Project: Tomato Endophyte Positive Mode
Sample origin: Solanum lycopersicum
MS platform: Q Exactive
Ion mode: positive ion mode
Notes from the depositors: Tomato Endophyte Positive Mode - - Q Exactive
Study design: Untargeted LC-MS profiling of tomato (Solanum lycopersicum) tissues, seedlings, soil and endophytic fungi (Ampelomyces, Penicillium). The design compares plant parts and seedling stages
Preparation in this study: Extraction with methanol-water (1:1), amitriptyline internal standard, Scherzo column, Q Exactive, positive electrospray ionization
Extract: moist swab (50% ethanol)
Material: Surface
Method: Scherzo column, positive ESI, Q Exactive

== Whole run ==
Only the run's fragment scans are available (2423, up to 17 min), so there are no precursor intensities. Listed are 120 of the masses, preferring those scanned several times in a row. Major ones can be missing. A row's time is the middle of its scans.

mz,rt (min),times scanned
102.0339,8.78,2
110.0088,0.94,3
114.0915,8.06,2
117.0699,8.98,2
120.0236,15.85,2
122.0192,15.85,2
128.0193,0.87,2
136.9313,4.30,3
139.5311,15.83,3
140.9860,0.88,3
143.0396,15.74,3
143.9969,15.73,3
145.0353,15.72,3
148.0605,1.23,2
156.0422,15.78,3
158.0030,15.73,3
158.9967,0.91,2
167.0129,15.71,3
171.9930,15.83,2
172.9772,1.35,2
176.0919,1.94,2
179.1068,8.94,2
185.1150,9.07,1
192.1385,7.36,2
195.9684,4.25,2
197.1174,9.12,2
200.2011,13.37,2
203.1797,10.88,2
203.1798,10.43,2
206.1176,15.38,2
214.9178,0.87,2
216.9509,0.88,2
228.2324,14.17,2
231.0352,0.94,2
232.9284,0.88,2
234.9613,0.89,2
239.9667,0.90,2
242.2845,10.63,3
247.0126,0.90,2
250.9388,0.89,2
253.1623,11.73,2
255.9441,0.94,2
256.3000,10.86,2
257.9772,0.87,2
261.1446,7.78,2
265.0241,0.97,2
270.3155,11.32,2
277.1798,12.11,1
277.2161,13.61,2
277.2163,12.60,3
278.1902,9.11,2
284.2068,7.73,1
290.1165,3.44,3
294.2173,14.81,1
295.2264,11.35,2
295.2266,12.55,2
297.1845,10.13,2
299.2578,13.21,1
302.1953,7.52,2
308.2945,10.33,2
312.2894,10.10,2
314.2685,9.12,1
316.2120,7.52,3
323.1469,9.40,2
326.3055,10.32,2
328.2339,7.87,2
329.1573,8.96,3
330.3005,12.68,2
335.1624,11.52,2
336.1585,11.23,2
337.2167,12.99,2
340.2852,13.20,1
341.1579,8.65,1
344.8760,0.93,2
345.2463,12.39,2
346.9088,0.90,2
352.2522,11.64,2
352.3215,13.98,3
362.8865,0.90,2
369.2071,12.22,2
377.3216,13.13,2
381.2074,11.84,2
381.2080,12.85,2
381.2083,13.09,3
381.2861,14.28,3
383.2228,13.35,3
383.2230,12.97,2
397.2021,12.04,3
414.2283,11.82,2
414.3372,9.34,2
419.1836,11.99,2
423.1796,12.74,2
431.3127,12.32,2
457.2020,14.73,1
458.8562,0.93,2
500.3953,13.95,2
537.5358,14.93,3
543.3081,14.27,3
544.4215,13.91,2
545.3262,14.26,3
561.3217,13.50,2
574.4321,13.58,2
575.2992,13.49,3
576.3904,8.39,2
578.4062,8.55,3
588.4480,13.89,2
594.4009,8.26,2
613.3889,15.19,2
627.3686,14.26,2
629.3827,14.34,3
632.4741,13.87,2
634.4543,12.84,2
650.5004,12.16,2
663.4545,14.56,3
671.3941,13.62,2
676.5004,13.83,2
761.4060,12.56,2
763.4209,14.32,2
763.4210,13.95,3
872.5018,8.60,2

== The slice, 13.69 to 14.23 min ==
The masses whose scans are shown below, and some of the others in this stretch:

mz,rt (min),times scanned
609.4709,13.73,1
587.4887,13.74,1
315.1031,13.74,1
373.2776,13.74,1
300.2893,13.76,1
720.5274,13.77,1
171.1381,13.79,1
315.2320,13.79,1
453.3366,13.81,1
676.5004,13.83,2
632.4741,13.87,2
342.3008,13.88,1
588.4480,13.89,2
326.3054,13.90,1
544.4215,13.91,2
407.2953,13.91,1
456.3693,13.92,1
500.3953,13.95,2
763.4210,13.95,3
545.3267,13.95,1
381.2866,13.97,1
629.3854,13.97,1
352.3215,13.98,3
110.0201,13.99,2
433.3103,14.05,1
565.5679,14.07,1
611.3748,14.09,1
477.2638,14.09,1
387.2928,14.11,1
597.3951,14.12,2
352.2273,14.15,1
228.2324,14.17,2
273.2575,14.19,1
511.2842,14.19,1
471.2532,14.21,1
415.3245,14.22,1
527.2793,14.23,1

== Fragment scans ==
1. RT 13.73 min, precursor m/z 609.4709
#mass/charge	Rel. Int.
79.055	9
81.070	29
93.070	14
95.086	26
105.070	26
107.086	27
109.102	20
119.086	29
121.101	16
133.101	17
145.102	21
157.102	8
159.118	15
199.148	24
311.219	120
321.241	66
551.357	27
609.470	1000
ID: By mass alone: 159.118 C12H15+, 157.102 C12H13+, 145.102 C11H13+, 133.101 C10H13+, 121.101 C9H13+, 119.086 C9H11+, 109.102 C8H13+, 107.086 C8H11+, 105.070 C8H9+, 95.086 C7H11+, 93.070 C7H9+, 81.070 C6H9+, 79.055 C6H7+.

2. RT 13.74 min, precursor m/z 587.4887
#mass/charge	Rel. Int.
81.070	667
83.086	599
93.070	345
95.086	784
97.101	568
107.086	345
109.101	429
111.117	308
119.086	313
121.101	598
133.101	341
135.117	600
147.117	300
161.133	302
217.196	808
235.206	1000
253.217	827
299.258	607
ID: Candidate ion formulas, none certain: C34H67O7+, score 0.87. The first would be C34H66O7 as [M+H]+. If C34H67O7+: assigned product ions: 299.258 C18H35O3+, 253.217 C16H29O2+, 235.206 C16H27O+, 217.196 C16H25+, 161.133 C12H17+, 147.117 C11H15+, 135.117 C10H15+, 133.101 C10H13+, 121.101 C9H13+, 119.086 C9H11+, 111.117 C8H15+, 109.101 C8H13+, 107.086 C8H11+, 97.101 C7H13+, 95.086 C7H11+, 93.070 C7H9+, 83.086 C6H11+, 81.070 C6H9+.

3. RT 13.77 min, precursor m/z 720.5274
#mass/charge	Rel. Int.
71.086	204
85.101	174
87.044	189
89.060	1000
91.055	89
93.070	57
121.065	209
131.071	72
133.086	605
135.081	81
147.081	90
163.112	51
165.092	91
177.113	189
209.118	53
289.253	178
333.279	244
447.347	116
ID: Ion formula probably C38H74NO11+. Confidence 0.55.
Peak formulas, by exact mass:
71.086 = C5H11+
85.101 = C6H13+
87.044 = C4H7O2+
91.055 = C7H7+
93.070 = C7H9+
121.065 = C8H9O+
131.071 = C6H11O3+
135.081 = C9H11O+
147.081 = C10H11O+
163.112 = C11H15O+
165.092 = C10H13O2+
209.118 = C12H17O3+
289.253 = C20H33O+
333.279 = C22H37O2+
Structure candidates for C38H70O11 [M+NH4]+, most likely first:
CCCCCCCCCCCCc1ccc(OCCOCCOCCOCCOCCOCCOCCOCCOCCOCCO)cc1 (in silico): 22%
none of these: 78%

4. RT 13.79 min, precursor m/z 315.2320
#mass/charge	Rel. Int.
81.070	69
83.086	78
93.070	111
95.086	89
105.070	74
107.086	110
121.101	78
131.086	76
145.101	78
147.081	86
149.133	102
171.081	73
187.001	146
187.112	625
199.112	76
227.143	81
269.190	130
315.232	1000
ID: Ion formula C21H31O2+; adduct and structure open. Confidence 0.99.
Peak formulas, by exact mass:
81.070 = C6H9+
83.086 = C6H11+
93.070 = C7H9+
95.086 = C7H11+
105.070 = C8H9+
107.086 = C8H11+
121.101 = C9H13+ (C12H18O2 lost)
131.086 = C10H11+ (C11H20O2 lost)
145.101 = C11H13+ (C10H18O2 lost)
147.081 = C10H11O+ (C11H20O lost)
149.133 = C11H17+ (C10H14O2 lost)
171.081 = C12H11O+ (C9H20O lost)
187.112 = C13H15O+ (C8H16O lost)
199.112 = C14H15O+ (C7H16O lost)
227.143 = C16H19O+ (C5H12O lost)
269.190 = C19H25O+ (C2H6O lost)
315.232 = C21H31O2+ precursor
Structure candidates for C21H30O2 [M+H]+, most likely first:
Methyl dehydroabietate, COC(=O)C1(C)CCCC2(C)c3ccc(C(C)C)cc3CCC12: 35%
none of these: 65%

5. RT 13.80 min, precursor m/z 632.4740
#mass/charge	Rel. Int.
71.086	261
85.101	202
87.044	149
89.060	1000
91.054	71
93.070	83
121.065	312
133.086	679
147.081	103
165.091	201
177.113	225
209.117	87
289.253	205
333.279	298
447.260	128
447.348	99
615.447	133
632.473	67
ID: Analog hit: Nonoxynol-9 | CCCCCCCCCc1ccc(OCCOCCOCCOCCOCCOCCOCCOCCOCCO)cc1 | [M+NH4]+ | delta -1.9793 | +CH2 -O. 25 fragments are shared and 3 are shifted. That gives C34H62O9 ([M+NH4]+). The link is tentative.
Peak formulas, by exact mass:
71.086 = C5H11+
85.101 = C6H13+
87.044 = C4H7O2+
91.054 = C7H7+
93.070 = C7H9+
121.065 = C8H9O+
147.081 = C10H11O+
165.091 = C10H13O2+
209.117 = C12H17O3+
289.253 = C20H33O+
333.279 = C22H37O2+
615.447 = C34H63O9+ (NH3 lost)
632.473 = C34H66NO9+ precursor

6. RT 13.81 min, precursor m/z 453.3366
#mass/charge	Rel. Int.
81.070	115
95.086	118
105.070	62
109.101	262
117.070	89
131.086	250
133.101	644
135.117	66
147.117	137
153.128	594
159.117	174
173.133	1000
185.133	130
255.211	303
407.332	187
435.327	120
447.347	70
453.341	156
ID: Ion formula C30H45O3+; adduct and structure open. Confidence 1.00.
Peak formulas, by exact mass:
81.070 = C6H9+
95.086 = C7H11+
105.070 = C8H9+
109.101 = C8H13+
117.070 = C9H9+
131.086 = C10H11+
133.101 = C10H13+
135.117 = C10H15+
147.117 = C11H15+
153.128 = C10H17O+
159.117 = C12H15+
173.133 = C13H17+
185.133 = C14H17+
255.211 = C19H27+ (C11H18O3 lost)
407.332 = C29H43O+ (CH2O2 lost)
435.327 = C30H43O2+ (H2O lost)
453.341 = C30H45O3+ precursor

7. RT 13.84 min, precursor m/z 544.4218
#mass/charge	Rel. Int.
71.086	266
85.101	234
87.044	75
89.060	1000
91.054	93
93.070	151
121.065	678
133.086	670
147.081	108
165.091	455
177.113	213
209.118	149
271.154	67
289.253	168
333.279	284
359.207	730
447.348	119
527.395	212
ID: Likely formula C30H54O7 ([M+NH4]+, ion C30H58NO7+). Confidence 0.98.
Peak formulas, by exact mass:
71.086 = C5H11+
85.101 = C6H13+
87.044 = C4H7O2+
91.054 = C7H7+
93.070 = C7H9+
121.065 = C8H9O+
147.081 = C10H11O+
165.091 = C10H13O2+
209.118 = C12H17O3+
271.154 = C14H23O5+
289.253 = C20H33O+
359.207 = C18H31O7+ (C12H27N lost)
447.348 = C28H47O4+
527.395 = C30H55O7+ (NH3 lost)

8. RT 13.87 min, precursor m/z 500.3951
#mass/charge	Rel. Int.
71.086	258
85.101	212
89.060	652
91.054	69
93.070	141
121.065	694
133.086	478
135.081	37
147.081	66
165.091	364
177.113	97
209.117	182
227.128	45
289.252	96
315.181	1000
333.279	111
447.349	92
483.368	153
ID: Ion formula C28H54NO6+; adduct and structure open. Confidence 0.96. Class: Benzene and substituted derivatives.
Peak formulas, by exact mass:
71.086 = C5H11+
85.101 = C6H13+
91.054 = C7H7+
93.070 = C7H9+
121.065 = C8H9O+
147.081 = C10H11O+
165.091 = C10H13O2+
209.117 = C12H17O3+
227.128 = C12H19O4+
315.181 = C16H27O6+ (C12H27N lost)
447.349 = C28H47O4+ (2 H2O + NH3 lost)
483.368 = C28H51O6+ (NH3 lost)

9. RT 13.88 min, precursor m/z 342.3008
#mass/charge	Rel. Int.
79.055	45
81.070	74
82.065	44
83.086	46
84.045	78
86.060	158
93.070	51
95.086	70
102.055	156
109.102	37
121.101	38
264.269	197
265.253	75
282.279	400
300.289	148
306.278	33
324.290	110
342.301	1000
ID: Ion formula C20H40NO3+; adduct and structure open. Confidence 1.00.
Peak formulas, by exact mass:
79.055 = C6H7+
81.070 = C6H9+
82.065 = C5H8N+
83.086 = C6H11+
84.045 = C4H6NO+
86.060 = C4H8NO+
93.070 = C7H9+
95.086 = C7H11+
102.055 = C4H8NO2+
109.102 = C8H13+
121.101 = C9H13+
264.269 = C18H34N+ (C2H6O3 lost)
265.253 = C18H33O+ (C2H7NO2 lost)
282.279 = C18H36NO+ (C2H4O2 lost)
300.289 = C18H38NO2+ (C2H2O lost)
324.290 = C20H38NO2+ (H2O lost)
342.301 = C20H40NO3+ precursor

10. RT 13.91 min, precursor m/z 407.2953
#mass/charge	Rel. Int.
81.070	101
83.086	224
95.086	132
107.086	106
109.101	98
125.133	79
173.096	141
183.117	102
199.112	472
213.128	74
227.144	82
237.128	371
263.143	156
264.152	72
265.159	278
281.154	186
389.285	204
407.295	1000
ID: Ion formula C28H39O2+; adduct and structure open. Confidence 0.97.
Peak formulas, by exact mass:
81.070 = C6H9+
83.086 = C6H11+
95.086 = C7H11+
107.086 = C8H11+
109.101 = C8H13+
125.133 = C9H17+
173.096 = C12H13O+
183.117 = C14H15+
199.112 = C14H15O+
213.128 = C15H17O+ (C13H22O lost)
227.144 = C16H19O+ (C12H20O lost)
237.128 = C17H17O+ (C11H22O lost)
263.143 = C19H19O+ (C9H20O lost)
264.152 = C19H20O+•
265.159 = C19H21O+ (C9H18O lost)
281.154 = C19H21O2+ (C9H18 lost)
389.285 = C28H37O+ (H2O lost)
407.295 = C28H39O2+ precursor

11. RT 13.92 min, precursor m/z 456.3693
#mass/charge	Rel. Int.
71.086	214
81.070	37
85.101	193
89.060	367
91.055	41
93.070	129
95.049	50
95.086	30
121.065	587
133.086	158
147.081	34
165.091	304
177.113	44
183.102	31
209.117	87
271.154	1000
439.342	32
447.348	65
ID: Likely formula C26H46O5 ([M+NH4]+, ion C26H50NO5+). Confidence 0.97.
Peak formulas, by exact mass:
71.086 = C5H11+
85.101 = C6H13+
91.055 = C7H7+
93.070 = C7H9+
95.049 = C6H7O+
121.065 = C8H9O+
165.091 = C10H13O2+
209.117 = C12H17O3+
271.154 = C14H23O5+ (C12H27N lost)

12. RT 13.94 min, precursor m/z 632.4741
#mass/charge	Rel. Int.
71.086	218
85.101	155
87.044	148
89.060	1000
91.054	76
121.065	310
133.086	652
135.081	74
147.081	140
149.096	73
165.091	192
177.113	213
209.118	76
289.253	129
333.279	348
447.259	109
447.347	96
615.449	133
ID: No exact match. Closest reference: Nonoxynol-9, CCCCCCCCCc1ccc(OCCOCCOCCOCCOCCOCCOCCOCCOCCO)cc1 ([M+NH4]+ 634.4525), shifted by -1.9793 (+CH2 -O). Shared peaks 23, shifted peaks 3. Ion C34H66NO9+, neutral C34H62O9. Treat the relationship as a lead only.
Peak formulas, by exact mass:
71.086 = C5H11+
85.101 = C6H13+
87.044 = C4H7O2+
91.054 = C7H7+
121.065 = C8H9O+
135.081 = C9H11O+
147.081 = C10H11O+
149.096 = C10H13O+
165.091 = C10H13O2+
209.118 = C12H17O3+
289.253 = C20H33O+
333.279 = C22H37O2+
615.449 = C34H63O9+ (NH3 lost)

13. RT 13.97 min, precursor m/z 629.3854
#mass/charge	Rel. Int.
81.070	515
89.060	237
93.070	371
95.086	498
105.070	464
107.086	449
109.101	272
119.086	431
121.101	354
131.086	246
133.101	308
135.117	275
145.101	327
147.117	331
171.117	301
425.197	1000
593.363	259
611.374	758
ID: Formula only (level 4): ion C40H53O6+; adduct uncertain.
Peak formulas, by exact mass:
81.070 = C6H9+
93.070 = C7H9+
95.086 = C7H11+
105.070 = C8H9+
107.086 = C8H11+
109.101 = C8H13+
119.086 = C9H11+
121.101 = C9H13+
131.086 = C10H11+
133.101 = C10H13+
135.117 = C10H15+
145.101 = C11H13+
147.117 = C11H15+
171.117 = C13H15+
425.197 = C25H29O6+
593.363 = C40H49O4+ (2 H2O lost)
611.374 = C40H51O5+ (H2O lost)

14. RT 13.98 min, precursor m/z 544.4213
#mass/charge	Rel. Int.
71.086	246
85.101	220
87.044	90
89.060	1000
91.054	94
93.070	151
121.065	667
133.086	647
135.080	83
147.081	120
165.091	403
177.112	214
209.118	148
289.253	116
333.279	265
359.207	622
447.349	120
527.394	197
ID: Likely formula C30H54O7 ([M+NH4]+, ion C30H58NO7+). Confidence 0.98. Class: Benzene and substituted derivatives.
Peak formulas, by exact mass:
71.086 = C5H11+
85.101 = C6H13+
87.044 = C4H7O2+
91.054 = C7H7+
93.070 = C7H9+
121.065 = C8H9O+
135.080 = C9H11O+
147.081 = C10H11O+
165.091 = C10H13O2+
209.118 = C12H17O3+
289.253 = C20H33O+
359.207 = C18H31O7+ (C12H27N lost)
447.349 = C28H47O4+
527.394 = C30H55O7+ (NH3 lost)

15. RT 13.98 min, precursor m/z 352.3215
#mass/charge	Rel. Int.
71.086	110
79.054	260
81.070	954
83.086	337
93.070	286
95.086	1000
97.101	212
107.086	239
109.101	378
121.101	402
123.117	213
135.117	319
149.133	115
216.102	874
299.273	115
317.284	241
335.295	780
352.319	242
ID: Ion formula C22H42NO2+; adduct and structure open. Confidence 1.00.
Peak formulas, by exact mass:
71.086 = C5H11+
79.054 = C6H7+
81.070 = C6H9+
83.086 = C6H11+
93.070 = C7H9+
95.086 = C7H11+
97.101 = C7H13+
107.086 = C8H11+
109.101 = C8H13+
121.101 = C9H13+
123.117 = C9H15+
135.117 = C10H15+
149.133 = C11H17+
299.273 = C22H35+ (2 H2O + NH3 lost)
317.284 = C22H37O+ (H2O + NH3 lost)
335.295 = C22H39O2+ (NH3 lost)
352.319 = C22H42NO2+ precursor

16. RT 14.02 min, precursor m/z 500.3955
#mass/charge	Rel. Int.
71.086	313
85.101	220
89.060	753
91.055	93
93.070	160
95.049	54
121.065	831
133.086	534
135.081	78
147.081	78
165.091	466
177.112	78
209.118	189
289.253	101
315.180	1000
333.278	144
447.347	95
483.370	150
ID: Ion formula C28H54NO6+; adduct and structure open. Confidence 0.96.
Peak formulas, by exact mass:
71.086 = C5H11+
85.101 = C6H13+
91.055 = C7H7+
93.070 = C7H9+
95.049 = C6H7O+
121.065 = C8H9O+
135.081 = C9H11O+
147.081 = C10H11O+
165.091 = C10H13O2+
209.118 = C12H17O3+
315.180 = C16H27O6+ (C12H27N lost)
447.347 = C28H47O4+ (2 H2O + NH3 lost)
483.370 = C28H51O6+ (NH3 lost)

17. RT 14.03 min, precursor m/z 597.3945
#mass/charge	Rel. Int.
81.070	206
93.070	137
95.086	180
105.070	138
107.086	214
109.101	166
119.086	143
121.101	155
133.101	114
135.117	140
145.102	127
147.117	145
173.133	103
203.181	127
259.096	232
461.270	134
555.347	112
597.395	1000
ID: Ion formula C40H53O4+; adduct and structure open. Confidence 0.92.
Peak formulas, by exact mass:
81.070 = C6H9+
93.070 = C7H9+
95.086 = C7H11+
105.070 = C8H9+
107.086 = C8H11+
109.101 = C8H13+
119.086 = C9H11+
121.101 = C9H13+
133.101 = C10H13+
135.117 = C10H15+
145.102 = C11H13+
147.117 = C11H15+
173.133 = C13H17+
203.181 = C15H23+
461.270 = C30H37O4+ (C10H16 lost)
555.347 = C37H47O4+ (C3H6 lost)
597.395 = C40H53O4+ precursor

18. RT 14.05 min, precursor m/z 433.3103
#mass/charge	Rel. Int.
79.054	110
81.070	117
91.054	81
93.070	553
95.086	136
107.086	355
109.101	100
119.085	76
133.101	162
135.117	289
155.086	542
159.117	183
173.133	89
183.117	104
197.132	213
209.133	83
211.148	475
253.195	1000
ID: Ion formula C30H41O2+; adduct and structure open. Confidence 0.99. Class: Prenol lipids.
Peak formulas, by exact mass:
79.054 = C6H7+
81.070 = C6H9+
91.054 = C7H7+
93.070 = C7H9+
95.086 = C7H11+
107.086 = C8H11+
109.101 = C8H13+
119.085 = C9H11+
133.101 = C10H13+
135.117 = C10H15+
155.086 = C12H11+
159.117 = C12H15+
173.133 = C13H17+
183.117 = C14H15+
197.132 = C15H17+
209.133 = C16H17+
211.148 = C16H19+
253.195 = C19H25+ (C11H16O2 lost)

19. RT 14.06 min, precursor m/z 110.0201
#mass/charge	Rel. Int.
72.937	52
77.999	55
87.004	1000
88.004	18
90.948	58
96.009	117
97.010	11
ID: Likely inorganic or metal-containing ion. Confidence 0.92.

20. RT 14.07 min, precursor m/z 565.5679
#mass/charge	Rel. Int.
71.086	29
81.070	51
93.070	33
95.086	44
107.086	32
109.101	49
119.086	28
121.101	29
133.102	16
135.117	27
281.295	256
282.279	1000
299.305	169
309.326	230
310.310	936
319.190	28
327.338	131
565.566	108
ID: Likely N-[2-(hexadecanoylamino)ethyl]octadecanamide, CCCCCCCCCCCCCCCCCC(=O)NCCNC(=O)CCCCCCCCCCCCCCC or a close isomer (C36H72N2O2, [M+H]+). Confidence 0.72.
Peak formulas, by exact mass:
81.070 = C6H9+
95.086 = C7H11+
109.101 = C8H13+
281.295 = C18H37N2+
282.279 = C18H36NO+
299.305 = C18H39N2O+
309.326 = C20H41N2+
310.310 = C20H40NO+
327.338 = C20H43N2O+
565.566 = C36H73N2O2+ precursor

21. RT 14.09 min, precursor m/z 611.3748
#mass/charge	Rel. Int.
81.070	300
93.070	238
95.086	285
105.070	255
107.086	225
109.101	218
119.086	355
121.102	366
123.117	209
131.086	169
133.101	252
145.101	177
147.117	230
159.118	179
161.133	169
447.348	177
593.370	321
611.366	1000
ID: By mass alone: 161.133 C12H17+, 159.118 C12H15+, 147.117 C11H15+, 145.101 C11H13+, 133.101 C10H13+, 131.086 C10H11+, 123.117 C9H15+, 121.102 C9H13+, 119.086 C9H11+, 109.101 C8H13+, 107.086 C8H11+, 105.070 C8H9+, 95.086 C7H11+, 93.070 C7H9+, 81.070 C6H9+.

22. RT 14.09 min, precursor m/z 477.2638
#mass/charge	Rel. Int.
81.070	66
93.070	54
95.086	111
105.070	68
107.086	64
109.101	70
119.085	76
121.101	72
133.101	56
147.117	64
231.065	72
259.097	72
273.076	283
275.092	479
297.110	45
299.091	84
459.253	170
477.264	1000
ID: The ion is best explained as C30H37O5+.
Peak formulas, by exact mass:
81.070 = C6H9+
93.070 = C7H9+
95.086 = C7H11+
105.070 = C8H9+
107.086 = C8H11+
109.101 = C8H13+
119.085 = C9H11+
121.101 = C9H13+
133.101 = C10H13+
147.117 = C11H15+
231.065 = C13H11O4+
259.097 = C15H15O4+
273.076 = C15H13O5+
275.092 = C15H15O5+
299.091 = C17H15O5+ (C13H22 lost)
459.253 = C30H35O4+ (H2O lost)
477.264 = C30H37O5+ precursor

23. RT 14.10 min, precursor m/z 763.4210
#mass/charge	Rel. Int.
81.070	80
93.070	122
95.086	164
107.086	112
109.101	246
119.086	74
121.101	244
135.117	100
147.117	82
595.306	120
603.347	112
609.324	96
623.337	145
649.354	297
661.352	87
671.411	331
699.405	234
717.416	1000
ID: Neutral losses: CH2O2 to 717.416, CH2O2 + H2O to 699.405. By mass alone: 147.117 C11H15+, 135.117 C10H15+, 121.101 C9H13+, 119.086 C9H11+, 109.101 C8H13+, 107.086 C8H11+, 95.086 C7H11+, 93.070 C7H9+, 81.070 C6H9+.

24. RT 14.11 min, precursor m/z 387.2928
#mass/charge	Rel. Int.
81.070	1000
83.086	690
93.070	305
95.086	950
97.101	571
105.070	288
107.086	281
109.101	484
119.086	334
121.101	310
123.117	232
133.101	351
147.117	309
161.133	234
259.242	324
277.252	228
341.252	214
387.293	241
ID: Neutral losses: C2H6O to 341.252. Candidate ion formulas, none certain: C22H43O3S+, score 0.54. If C22H43O3S+: peaks explained: 341.252 C20H37O2S+, 277.252 C19H33O+, 259.242 C19H31+, 161.133 C12H17+, 147.117 C11H15+, 133.101 C10H13+, 123.117 C9H15+, 121.101 C9H13+, 119.086 C9H11+, 109.101 C8H13+, 107.086 C8H11+, 105.070 C8H9+, 97.101 C7H13+, 95.086 C7H11+, 93.070 C7H9+, 83.086 C6H11+, 81.070 C6H9+.

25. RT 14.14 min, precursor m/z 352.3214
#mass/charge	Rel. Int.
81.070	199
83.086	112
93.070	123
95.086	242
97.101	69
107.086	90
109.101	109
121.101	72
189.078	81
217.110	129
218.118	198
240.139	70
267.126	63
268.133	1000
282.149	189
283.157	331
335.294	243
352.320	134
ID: Ion formula probably C22H42NO2+.

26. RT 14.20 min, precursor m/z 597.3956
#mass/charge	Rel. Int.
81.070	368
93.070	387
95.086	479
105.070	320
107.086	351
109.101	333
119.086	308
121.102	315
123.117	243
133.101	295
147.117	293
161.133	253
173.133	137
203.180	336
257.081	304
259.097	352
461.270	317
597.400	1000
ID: By mass alone: 173.133 C13H17+, 161.133 C12H17+, 147.117 C11H15+, 133.101 C10H13+, 123.117 C9H15+, 121.102 C9H13+, 119.086 C9H11+, 109.101 C8H13+, 107.086 C8H11+, 105.070 C8H9+, 95.086 C7H11+, 93.070 C7H9+, 81.070 C6H9+. Candidate ion formulas, none certain: C40H53O4+, score 0.32; C28H57N2O11+, score 0.21. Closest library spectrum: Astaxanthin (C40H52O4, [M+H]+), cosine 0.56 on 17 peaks; too weak to name it.

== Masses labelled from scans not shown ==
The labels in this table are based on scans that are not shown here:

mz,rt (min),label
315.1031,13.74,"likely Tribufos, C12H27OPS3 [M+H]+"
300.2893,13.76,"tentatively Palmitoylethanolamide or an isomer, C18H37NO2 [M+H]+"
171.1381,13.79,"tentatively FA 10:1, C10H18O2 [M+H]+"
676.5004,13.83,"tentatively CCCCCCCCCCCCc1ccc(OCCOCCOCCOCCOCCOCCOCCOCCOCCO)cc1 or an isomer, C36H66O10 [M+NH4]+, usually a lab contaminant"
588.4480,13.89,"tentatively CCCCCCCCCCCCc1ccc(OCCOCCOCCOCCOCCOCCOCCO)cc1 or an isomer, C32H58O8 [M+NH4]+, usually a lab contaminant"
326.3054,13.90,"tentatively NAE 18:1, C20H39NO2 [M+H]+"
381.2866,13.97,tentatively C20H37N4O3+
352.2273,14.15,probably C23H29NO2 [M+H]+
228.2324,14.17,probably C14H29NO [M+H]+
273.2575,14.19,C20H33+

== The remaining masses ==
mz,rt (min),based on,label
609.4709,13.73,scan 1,unknown
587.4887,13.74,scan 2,unknown
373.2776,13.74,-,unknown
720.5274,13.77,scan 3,"tentatively C38H74NO11+, in a PEG-type series, so probably a contaminant"
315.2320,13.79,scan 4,C21H31O2+
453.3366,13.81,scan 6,C30H45O3+
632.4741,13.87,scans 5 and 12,"probably C34H62O9 [M+NH4]+, in a PEG-type series, so probably a contaminant"
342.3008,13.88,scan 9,C20H40NO3+
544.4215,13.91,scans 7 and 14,"probably C30H54O7 [M+NH4]+, in a PEG-type series, so probably a contaminant"
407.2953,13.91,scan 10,C28H39O2+
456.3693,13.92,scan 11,"probably C26H46O5 [M+NH4]+, in a PEG-type series, so probably a contaminant"
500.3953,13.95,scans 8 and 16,"C28H54NO6+, in a PEG-type series, so probably a contaminant"
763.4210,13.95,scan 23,unknown
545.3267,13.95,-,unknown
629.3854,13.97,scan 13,C40H53O6+
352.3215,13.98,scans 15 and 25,C22H42NO2+
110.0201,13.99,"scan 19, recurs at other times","probably an inorganic or metal-containing ion (perhaps background, or a peak's tail)"
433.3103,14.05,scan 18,C30H41O2+
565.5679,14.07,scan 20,"likely N-[2-(hexadecanoylamino)ethyl]octadecanamide or an isomer, C36H72N2O2 [M+H]+, usually a lab contaminant"
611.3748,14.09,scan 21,unknown
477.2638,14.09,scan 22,C30H37O5+
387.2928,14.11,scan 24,unknown
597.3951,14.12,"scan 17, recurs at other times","C40H53O4+ (perhaps background, or a peak's tail)"
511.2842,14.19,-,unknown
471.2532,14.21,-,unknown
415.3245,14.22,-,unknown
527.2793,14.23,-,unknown